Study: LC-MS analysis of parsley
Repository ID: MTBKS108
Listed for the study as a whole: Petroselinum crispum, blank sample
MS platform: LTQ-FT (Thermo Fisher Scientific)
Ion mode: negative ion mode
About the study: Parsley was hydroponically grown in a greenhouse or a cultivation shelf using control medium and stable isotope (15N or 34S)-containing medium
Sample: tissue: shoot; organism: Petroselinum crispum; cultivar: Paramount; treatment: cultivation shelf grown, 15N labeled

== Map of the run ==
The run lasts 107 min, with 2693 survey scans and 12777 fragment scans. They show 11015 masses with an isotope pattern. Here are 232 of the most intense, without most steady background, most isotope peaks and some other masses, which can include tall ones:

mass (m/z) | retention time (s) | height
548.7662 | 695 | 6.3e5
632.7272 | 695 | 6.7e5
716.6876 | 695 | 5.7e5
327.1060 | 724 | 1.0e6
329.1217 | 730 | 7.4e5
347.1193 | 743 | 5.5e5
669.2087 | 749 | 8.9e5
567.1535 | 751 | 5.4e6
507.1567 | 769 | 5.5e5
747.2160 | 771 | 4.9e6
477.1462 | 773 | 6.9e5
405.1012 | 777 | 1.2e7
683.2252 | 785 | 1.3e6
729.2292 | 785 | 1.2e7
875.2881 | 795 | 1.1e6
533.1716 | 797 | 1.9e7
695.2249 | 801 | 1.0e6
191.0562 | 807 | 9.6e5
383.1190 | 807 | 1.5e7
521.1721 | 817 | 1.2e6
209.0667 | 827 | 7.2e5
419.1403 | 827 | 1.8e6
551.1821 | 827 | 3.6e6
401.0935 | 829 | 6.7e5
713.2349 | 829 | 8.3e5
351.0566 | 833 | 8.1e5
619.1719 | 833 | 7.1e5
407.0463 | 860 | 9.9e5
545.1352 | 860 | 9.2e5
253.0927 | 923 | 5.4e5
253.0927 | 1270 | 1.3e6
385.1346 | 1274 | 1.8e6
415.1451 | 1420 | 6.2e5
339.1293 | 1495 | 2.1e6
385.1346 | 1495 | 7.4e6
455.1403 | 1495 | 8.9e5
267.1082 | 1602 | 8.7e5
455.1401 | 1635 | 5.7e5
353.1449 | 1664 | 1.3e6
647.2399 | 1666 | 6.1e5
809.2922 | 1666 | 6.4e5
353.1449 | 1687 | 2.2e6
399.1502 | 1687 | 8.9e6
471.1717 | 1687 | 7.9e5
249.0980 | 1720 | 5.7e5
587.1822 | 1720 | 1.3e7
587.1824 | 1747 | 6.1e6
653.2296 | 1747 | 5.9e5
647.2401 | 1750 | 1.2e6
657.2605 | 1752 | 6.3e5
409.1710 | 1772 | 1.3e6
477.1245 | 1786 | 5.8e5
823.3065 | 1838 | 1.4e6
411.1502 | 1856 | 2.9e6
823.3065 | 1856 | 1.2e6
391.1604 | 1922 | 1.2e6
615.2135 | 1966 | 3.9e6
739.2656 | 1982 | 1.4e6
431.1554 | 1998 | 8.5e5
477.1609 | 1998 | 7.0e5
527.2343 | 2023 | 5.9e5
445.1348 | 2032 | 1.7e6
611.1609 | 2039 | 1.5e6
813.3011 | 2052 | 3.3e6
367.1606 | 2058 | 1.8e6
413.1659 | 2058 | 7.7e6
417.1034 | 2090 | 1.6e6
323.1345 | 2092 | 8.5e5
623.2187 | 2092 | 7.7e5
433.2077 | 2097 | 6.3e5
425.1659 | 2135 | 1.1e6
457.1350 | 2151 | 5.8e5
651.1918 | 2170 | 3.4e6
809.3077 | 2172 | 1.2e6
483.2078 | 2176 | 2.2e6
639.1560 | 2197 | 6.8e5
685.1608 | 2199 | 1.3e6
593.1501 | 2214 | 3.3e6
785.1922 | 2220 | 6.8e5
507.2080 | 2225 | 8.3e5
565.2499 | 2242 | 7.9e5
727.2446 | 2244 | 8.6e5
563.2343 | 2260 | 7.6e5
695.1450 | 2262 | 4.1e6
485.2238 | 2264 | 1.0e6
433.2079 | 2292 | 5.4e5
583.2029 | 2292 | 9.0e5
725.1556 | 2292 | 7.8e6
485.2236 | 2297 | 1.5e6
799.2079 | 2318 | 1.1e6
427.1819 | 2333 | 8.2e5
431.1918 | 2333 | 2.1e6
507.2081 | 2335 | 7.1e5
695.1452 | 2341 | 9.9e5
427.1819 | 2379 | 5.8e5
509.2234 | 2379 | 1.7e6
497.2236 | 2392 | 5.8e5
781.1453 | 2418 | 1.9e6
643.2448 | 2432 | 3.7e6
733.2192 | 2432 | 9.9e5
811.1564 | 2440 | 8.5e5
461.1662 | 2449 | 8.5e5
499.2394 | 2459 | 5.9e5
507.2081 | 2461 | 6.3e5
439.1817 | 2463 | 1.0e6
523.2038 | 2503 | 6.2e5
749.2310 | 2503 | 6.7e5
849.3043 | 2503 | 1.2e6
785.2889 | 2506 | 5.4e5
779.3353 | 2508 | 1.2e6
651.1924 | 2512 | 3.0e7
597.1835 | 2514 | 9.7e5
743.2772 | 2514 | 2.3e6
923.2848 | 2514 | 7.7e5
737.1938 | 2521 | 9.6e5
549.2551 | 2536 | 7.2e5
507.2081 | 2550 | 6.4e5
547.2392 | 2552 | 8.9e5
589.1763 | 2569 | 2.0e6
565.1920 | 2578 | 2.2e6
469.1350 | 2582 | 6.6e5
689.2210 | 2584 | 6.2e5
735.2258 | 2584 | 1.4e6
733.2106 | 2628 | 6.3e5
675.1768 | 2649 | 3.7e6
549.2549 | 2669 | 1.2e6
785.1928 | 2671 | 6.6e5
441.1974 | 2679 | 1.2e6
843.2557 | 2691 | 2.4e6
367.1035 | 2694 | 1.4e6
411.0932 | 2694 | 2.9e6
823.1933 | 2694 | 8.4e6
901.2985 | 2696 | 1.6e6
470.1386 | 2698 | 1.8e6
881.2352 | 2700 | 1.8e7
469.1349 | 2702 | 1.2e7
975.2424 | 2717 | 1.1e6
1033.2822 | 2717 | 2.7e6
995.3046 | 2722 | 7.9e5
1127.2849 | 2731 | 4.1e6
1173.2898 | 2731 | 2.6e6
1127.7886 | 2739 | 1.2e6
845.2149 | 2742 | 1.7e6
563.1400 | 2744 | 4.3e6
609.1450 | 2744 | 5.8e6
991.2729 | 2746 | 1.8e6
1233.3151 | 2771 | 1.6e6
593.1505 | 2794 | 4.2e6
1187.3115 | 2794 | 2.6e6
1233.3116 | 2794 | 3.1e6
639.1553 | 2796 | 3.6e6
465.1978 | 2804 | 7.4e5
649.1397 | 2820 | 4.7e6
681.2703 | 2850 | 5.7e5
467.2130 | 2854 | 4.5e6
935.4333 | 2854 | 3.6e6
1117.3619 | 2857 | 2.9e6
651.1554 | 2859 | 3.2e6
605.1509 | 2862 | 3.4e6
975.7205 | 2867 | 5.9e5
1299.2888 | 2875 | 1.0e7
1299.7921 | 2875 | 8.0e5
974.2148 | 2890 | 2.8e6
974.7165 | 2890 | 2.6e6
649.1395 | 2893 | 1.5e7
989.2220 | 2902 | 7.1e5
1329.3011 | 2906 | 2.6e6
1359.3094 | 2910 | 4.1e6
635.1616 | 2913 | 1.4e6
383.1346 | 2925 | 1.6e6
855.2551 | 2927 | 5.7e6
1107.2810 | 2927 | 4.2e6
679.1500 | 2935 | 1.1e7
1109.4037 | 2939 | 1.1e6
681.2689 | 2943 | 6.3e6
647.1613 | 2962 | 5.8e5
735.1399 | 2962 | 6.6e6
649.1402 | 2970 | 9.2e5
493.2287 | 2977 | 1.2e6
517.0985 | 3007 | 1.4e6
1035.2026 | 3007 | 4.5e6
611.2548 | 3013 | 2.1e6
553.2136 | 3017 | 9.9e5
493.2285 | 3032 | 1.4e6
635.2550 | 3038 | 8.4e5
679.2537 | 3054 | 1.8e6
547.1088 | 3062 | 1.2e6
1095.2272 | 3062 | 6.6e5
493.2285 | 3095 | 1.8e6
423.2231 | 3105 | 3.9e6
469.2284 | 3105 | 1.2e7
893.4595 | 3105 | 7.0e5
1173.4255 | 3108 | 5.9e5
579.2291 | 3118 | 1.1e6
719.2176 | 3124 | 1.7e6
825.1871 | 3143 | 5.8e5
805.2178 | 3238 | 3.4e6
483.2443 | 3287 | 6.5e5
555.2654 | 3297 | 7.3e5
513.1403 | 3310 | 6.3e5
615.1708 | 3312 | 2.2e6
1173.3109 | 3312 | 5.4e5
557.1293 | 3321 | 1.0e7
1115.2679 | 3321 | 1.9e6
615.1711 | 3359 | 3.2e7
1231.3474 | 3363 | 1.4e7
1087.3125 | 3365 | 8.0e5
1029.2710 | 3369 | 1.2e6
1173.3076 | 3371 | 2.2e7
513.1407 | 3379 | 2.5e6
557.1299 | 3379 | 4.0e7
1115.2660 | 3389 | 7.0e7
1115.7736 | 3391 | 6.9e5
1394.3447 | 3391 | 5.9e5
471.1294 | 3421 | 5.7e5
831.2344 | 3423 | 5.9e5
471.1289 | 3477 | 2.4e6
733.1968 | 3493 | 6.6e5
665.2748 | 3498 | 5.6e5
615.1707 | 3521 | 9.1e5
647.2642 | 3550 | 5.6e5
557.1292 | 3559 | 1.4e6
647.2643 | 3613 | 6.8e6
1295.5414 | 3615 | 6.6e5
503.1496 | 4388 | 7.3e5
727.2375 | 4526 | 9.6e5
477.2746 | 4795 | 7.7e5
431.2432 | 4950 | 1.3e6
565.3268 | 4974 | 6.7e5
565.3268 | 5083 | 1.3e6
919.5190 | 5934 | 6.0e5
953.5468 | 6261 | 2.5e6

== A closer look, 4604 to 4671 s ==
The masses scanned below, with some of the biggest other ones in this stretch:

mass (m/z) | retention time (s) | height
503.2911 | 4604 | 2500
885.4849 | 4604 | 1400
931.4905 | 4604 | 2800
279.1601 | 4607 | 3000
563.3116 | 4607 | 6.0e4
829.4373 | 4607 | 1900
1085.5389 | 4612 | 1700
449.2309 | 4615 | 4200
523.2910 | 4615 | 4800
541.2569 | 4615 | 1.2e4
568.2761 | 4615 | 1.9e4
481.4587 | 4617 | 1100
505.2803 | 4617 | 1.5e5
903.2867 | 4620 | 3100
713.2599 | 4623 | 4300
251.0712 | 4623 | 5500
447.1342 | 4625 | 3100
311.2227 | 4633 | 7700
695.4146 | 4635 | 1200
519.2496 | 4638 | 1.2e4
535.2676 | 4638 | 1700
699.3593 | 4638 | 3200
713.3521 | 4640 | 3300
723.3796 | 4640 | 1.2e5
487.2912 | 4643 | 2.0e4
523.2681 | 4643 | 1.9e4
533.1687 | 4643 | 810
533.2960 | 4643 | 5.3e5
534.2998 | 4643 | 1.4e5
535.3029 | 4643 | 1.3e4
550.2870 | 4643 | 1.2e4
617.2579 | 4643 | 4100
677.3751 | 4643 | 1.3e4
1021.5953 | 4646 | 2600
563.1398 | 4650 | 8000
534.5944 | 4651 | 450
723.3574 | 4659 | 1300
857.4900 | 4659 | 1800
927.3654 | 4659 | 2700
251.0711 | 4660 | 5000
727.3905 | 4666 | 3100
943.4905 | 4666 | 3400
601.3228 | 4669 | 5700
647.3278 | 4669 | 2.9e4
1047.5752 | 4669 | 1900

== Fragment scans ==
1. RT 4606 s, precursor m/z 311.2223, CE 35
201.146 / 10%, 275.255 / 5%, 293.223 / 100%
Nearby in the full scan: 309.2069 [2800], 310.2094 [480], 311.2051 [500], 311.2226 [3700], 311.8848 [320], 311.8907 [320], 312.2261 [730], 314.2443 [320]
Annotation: Best ion formula, uncertain: C18H31O4-. Much of the strong signal is not assigned to this ion.

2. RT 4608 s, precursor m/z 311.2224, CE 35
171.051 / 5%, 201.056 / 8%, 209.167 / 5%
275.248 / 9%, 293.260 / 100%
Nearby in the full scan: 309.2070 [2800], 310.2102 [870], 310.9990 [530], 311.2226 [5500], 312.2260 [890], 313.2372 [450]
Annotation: Best ion formula, uncertain: C18H31O4-. Much of the strong signal is not assigned to this ion.

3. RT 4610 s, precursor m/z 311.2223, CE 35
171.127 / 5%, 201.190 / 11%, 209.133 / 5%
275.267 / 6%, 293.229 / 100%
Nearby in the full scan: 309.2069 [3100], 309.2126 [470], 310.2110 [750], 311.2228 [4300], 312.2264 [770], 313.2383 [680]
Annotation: Best ion formula, uncertain: C18H31O4-. A better scan would help confirm this. Much of the strong signal is not assigned to this ion.

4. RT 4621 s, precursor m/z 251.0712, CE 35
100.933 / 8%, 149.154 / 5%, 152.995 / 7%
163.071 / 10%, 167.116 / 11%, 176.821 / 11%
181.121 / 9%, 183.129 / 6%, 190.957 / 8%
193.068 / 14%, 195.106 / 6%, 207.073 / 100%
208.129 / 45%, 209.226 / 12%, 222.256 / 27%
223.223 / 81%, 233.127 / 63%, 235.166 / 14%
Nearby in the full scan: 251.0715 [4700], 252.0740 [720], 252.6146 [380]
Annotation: Best ion formula, uncertain: C16H11O3-. A better scan would help confirm this.

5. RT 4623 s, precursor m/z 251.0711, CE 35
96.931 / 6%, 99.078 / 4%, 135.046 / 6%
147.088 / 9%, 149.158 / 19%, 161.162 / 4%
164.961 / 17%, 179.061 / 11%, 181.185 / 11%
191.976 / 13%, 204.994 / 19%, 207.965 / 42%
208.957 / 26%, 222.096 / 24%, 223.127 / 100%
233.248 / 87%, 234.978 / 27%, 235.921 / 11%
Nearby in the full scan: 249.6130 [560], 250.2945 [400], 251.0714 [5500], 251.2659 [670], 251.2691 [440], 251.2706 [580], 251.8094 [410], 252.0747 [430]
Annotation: Best ion formula, uncertain: C16H11O3-. A better scan would help confirm this.

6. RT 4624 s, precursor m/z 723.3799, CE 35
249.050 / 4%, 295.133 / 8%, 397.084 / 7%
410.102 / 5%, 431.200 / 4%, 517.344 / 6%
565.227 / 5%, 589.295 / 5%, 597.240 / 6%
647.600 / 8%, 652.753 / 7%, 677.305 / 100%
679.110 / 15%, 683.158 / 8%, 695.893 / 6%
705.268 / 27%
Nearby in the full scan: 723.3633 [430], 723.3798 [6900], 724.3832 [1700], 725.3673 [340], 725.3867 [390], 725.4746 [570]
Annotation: Best ion formula, uncertain: C34H59O16-. A better scan would help confirm this. Much of the strong signal is not assigned to this ion.

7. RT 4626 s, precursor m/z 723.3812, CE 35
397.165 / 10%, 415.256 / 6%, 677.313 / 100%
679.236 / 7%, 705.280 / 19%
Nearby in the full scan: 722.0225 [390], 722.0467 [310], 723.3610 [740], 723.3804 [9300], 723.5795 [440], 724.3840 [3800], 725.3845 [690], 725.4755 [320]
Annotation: Best ion formula, uncertain: C34H59O16-. A better scan would help confirm this. Much of the strong signal is not assigned to this ion.

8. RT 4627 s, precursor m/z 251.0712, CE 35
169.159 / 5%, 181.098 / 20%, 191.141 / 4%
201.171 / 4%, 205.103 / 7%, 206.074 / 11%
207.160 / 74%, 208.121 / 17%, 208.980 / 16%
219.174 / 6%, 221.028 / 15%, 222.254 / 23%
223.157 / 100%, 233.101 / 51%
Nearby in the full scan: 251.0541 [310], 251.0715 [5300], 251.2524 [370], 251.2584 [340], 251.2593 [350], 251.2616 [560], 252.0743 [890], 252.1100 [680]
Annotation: Best ion formula, uncertain: C16H11O3-.

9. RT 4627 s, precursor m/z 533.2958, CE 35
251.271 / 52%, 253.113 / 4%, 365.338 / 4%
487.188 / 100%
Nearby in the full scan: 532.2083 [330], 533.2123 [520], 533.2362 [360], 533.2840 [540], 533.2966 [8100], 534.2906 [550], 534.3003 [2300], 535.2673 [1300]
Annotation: Composition C26H45O11-; not identified further. A better scan would help confirm this. Much of the strong signal is not assigned to this ion.

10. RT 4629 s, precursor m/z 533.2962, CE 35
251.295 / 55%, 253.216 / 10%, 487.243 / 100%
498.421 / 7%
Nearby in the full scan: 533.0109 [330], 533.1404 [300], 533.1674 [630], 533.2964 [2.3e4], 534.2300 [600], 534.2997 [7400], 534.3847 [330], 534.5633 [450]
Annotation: Composition C26H45O11-; not identified further. A better scan would help confirm this. Much of the strong signal is not assigned to this ion.

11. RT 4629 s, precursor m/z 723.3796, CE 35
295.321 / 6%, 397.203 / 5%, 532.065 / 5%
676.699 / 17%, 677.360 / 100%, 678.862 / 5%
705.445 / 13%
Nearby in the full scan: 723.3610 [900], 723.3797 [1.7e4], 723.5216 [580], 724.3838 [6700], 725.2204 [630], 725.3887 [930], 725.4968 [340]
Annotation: Best ion formula, uncertain: C34H59O16-. A better scan would help confirm this. Much of the strong signal is not assigned to this ion.

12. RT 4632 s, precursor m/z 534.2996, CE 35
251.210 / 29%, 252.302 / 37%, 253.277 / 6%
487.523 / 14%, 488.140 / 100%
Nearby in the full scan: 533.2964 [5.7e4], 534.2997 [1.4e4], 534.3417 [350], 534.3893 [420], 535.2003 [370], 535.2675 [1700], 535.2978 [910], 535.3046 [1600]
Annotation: Composition C26H45O11-; not identified further. The selected precursor is its M+1 isotope peak.

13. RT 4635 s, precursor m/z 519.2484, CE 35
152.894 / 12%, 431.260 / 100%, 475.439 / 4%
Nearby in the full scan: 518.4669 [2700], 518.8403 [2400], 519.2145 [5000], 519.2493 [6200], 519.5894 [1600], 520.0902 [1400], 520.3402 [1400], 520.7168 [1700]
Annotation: Candidate ion formulas, none certain: C22H39N4O8S-, score 0.24. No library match. The spectrum may be mixed.

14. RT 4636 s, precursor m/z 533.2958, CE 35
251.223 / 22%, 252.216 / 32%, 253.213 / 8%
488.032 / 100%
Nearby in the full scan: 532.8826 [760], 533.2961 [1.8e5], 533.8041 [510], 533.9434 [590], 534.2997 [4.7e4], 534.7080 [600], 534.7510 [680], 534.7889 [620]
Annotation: Composition C26H45O11-; not identified further. A better scan would help confirm this. Much of the strong signal is not assigned to this ion.

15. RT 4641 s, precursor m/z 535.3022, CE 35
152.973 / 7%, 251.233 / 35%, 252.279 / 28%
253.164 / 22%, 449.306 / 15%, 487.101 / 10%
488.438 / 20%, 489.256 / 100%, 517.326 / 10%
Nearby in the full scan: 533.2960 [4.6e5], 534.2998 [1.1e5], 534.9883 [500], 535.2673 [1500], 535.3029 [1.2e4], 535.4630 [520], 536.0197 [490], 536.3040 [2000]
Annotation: Best ion formula, uncertain: C26H45O11-. The selected precursor is its M+2 isotope peak.

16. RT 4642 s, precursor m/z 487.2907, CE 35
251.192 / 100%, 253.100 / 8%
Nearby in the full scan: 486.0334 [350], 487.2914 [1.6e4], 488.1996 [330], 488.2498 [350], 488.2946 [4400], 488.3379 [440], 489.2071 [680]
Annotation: This mass peaks at the same time as that of scan 9, and together they fit one molecule, C25H44O9, as [M+HCOO]- there and [M-H]- here. That would make the ion C25H43O9-.

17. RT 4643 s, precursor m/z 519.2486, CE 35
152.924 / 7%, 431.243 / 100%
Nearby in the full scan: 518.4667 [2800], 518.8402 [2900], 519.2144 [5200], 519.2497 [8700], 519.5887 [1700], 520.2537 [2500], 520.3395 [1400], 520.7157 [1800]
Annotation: Candidate ion formulas, none certain: C30H35N2O6-, score 0.10. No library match. The spectrum may be mixed.

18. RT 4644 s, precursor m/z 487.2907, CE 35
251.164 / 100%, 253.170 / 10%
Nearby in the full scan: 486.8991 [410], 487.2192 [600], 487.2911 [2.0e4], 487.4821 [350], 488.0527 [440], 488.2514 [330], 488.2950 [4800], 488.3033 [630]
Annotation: This mass peaks at the same time as that of scan 9, and the two masses fit one molecule, C25H44O9, as [M+HCOO]- there and [M-H]- here. The ion is then C25H43O9-.
Peak formulas, by exact mass:
- 251.164 = C15H23O3-

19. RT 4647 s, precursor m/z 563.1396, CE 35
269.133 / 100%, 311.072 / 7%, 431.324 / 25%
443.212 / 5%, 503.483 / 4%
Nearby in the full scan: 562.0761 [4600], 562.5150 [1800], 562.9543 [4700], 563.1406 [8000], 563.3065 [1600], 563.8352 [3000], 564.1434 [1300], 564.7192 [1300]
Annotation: Best ion formula, uncertain: C26H27O14-. A better scan would help confirm this. The spectrum may be mixed.
Peak formulas, by exact mass:
- 269.133 = C21H17-

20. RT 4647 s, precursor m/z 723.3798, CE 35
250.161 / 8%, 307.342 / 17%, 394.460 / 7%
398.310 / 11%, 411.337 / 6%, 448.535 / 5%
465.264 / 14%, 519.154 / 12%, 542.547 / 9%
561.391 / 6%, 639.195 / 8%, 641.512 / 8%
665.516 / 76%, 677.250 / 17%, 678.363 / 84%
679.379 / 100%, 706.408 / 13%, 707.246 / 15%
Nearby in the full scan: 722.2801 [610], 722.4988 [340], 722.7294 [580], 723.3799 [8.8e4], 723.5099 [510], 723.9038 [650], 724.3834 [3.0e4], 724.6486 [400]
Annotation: Best ion formula, uncertain: C34H59O16-. A better scan would help confirm this. Much of the strong signal is not assigned to this ion.

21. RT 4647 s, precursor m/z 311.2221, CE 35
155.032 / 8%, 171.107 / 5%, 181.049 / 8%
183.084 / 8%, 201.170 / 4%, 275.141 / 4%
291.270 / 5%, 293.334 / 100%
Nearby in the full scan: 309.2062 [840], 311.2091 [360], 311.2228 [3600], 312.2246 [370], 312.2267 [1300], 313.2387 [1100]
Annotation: Best ion formula, uncertain: C18H31O4-. A better scan would help confirm this. Much of the strong signal is not assigned to this ion.

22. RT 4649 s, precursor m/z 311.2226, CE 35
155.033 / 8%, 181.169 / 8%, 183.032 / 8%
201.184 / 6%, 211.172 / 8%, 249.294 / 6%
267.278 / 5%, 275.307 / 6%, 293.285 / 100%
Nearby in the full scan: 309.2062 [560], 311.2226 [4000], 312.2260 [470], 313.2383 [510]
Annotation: Best ion formula, uncertain: C18H31O4-. Much of the strong signal is not assigned to this ion.

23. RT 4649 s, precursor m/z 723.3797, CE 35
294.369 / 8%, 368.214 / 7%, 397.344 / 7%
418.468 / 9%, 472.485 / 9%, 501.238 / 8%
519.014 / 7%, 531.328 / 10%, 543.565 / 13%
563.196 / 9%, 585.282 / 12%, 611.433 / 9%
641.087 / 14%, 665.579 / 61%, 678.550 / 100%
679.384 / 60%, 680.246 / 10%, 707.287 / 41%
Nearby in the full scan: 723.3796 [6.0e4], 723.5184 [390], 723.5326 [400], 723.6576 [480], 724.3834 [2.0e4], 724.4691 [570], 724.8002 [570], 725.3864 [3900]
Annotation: Best ion formula, uncertain: C34H59O16-. A better scan would help confirm this. Much of the strong signal is not assigned to this ion.

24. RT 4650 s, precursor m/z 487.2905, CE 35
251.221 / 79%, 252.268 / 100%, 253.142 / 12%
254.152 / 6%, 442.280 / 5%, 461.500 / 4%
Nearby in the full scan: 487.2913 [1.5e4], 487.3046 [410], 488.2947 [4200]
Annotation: This mass peaks at the same time as that of scan 9, and the two masses fit one molecule, C25H44O9, as [M+HCOO]- there and [M-H]- here. That would make the ion C25H43O9-.

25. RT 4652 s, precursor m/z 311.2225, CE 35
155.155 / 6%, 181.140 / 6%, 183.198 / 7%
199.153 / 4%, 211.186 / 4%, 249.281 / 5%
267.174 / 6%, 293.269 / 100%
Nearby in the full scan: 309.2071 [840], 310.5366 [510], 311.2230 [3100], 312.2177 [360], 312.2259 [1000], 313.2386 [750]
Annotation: Best ion formula, uncertain: C18H31O4-. Much of the strong signal is not assigned to this ion.

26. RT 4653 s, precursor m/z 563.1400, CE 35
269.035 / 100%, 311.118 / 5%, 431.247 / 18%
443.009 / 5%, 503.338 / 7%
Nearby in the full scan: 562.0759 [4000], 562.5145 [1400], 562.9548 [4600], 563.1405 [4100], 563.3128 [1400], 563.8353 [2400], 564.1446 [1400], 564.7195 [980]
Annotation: Best ion formula, uncertain: C26H27O14-. Much of the strong signal is not assigned to this ion. The spectrum may be mixed.

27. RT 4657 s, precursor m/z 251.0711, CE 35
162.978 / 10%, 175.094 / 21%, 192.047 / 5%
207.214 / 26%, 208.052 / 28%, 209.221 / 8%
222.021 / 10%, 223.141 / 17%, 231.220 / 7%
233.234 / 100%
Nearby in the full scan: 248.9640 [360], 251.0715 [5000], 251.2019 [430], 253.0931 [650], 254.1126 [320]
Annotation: Best ion formula, uncertain: C16H11O3-.

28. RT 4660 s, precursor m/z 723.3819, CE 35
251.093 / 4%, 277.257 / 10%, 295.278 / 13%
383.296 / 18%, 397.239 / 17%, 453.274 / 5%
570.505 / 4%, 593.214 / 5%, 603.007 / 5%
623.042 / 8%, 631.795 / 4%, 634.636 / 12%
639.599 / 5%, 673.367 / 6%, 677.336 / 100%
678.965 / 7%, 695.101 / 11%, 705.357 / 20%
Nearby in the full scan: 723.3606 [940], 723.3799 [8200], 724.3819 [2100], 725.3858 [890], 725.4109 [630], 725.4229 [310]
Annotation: Best ion formula, uncertain: C34H59O16-. A better scan would help confirm this.
Peak formulas, by exact mass:
- 251.093 = C13H15O5-
- 383.296 = C26H39O2-
- 397.239 = C25H33O4-
- 673.367 = C30H57O16- (loss of C4H2)
- 677.336 = C32H53O15- (loss of C2H6O)

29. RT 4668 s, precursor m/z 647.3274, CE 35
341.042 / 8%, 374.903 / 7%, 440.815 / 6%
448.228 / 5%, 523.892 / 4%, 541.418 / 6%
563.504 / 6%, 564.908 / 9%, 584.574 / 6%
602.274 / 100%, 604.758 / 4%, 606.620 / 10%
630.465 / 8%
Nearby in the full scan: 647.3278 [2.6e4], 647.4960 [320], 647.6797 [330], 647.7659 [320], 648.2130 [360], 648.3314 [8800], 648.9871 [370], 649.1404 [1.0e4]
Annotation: Candidate ion formulas, none certain: C39H46F3N2OS-, score 0.09. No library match.

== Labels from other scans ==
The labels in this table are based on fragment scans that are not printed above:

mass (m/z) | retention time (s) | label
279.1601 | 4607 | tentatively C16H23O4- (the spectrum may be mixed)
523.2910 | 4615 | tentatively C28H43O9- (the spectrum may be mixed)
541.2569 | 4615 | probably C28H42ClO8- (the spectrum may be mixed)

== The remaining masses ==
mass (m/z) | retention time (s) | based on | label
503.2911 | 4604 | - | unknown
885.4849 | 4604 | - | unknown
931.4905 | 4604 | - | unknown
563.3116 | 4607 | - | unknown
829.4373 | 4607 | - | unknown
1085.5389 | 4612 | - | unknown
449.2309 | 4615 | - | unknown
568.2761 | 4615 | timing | probably [M+NO3]- of the molecule that gives 541.2569 (C28H42O8)
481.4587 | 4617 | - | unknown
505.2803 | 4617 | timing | probably [M-H]- of the molecule that gives 541.2569 (C28H42O8)
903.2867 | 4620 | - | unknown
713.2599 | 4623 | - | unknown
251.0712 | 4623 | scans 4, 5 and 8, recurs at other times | tentatively C16H11O3- (perhaps background, or a peak's tail)
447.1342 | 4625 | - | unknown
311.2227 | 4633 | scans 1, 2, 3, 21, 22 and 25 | tentatively C18H31O4- (the spectrum may be mixed)
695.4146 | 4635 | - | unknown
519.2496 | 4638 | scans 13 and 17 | unknown
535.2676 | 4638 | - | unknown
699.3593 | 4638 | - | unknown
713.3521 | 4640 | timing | probably [M+Cl]- of the molecule that gives 723.3796 (tentatively C33H58O14)
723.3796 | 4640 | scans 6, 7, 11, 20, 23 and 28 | tentatively C34H59O16- (the spectrum may be mixed), which with 677.3751 and 713.3521 fits [M+HCOO]- of C33H58O14
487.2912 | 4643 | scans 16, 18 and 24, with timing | probably [M-H]- of the molecule that gives 533.2960 (C25H44O9)
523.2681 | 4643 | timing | probably [M+Cl]- of the molecule that gives 533.2960 (C25H44O9)
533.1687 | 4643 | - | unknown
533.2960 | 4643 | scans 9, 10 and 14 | probably C26H45O11- (the spectrum may be mixed), which with 487.2912, 523.2681 and 550.2870 fits [M+HCOO]- of C25H44O9
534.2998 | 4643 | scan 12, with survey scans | probably an isotope peak of 533.2960
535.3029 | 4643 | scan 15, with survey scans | probably an isotope peak of 533.2960
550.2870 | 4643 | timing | probably [M+NO3]- of the molecule that gives 533.2960 (C25H44O9)
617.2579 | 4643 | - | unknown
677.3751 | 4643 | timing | probably [M-H]- of the molecule that gives 723.3796 (tentatively C33H58O14)
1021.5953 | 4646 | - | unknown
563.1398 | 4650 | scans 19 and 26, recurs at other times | tentatively C26H27O14- (the spectrum may be mixed) (perhaps background, or a peak's tail)
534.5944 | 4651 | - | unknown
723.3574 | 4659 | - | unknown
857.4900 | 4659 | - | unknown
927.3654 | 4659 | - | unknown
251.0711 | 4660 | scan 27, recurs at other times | tentatively C16H11O3- (perhaps background, or a peak's tail)
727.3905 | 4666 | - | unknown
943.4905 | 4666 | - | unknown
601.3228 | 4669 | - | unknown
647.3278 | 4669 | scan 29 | unknown
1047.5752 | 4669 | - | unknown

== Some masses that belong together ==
- At 4615 s, 3 masses probably come from one molecule, C28H42O8: 541.2569 [M+Cl]-, 505.2803 [M-H]- and 568.2761 [M+NO3]-.
- At 4640 s, 3 masses probably come from one molecule, C33H58O14: 723.3796 [M+HCOO]-, 677.3751 [M-H]- and 713.3521 [M+Cl]-.
- At 4643 s, 4 masses probably come from one molecule, C25H44O9: 533.2960 [M+HCOO]-, 487.2912 [M-H]-, 523.2681 [M+Cl]- and 550.2870 [M+NO3]-.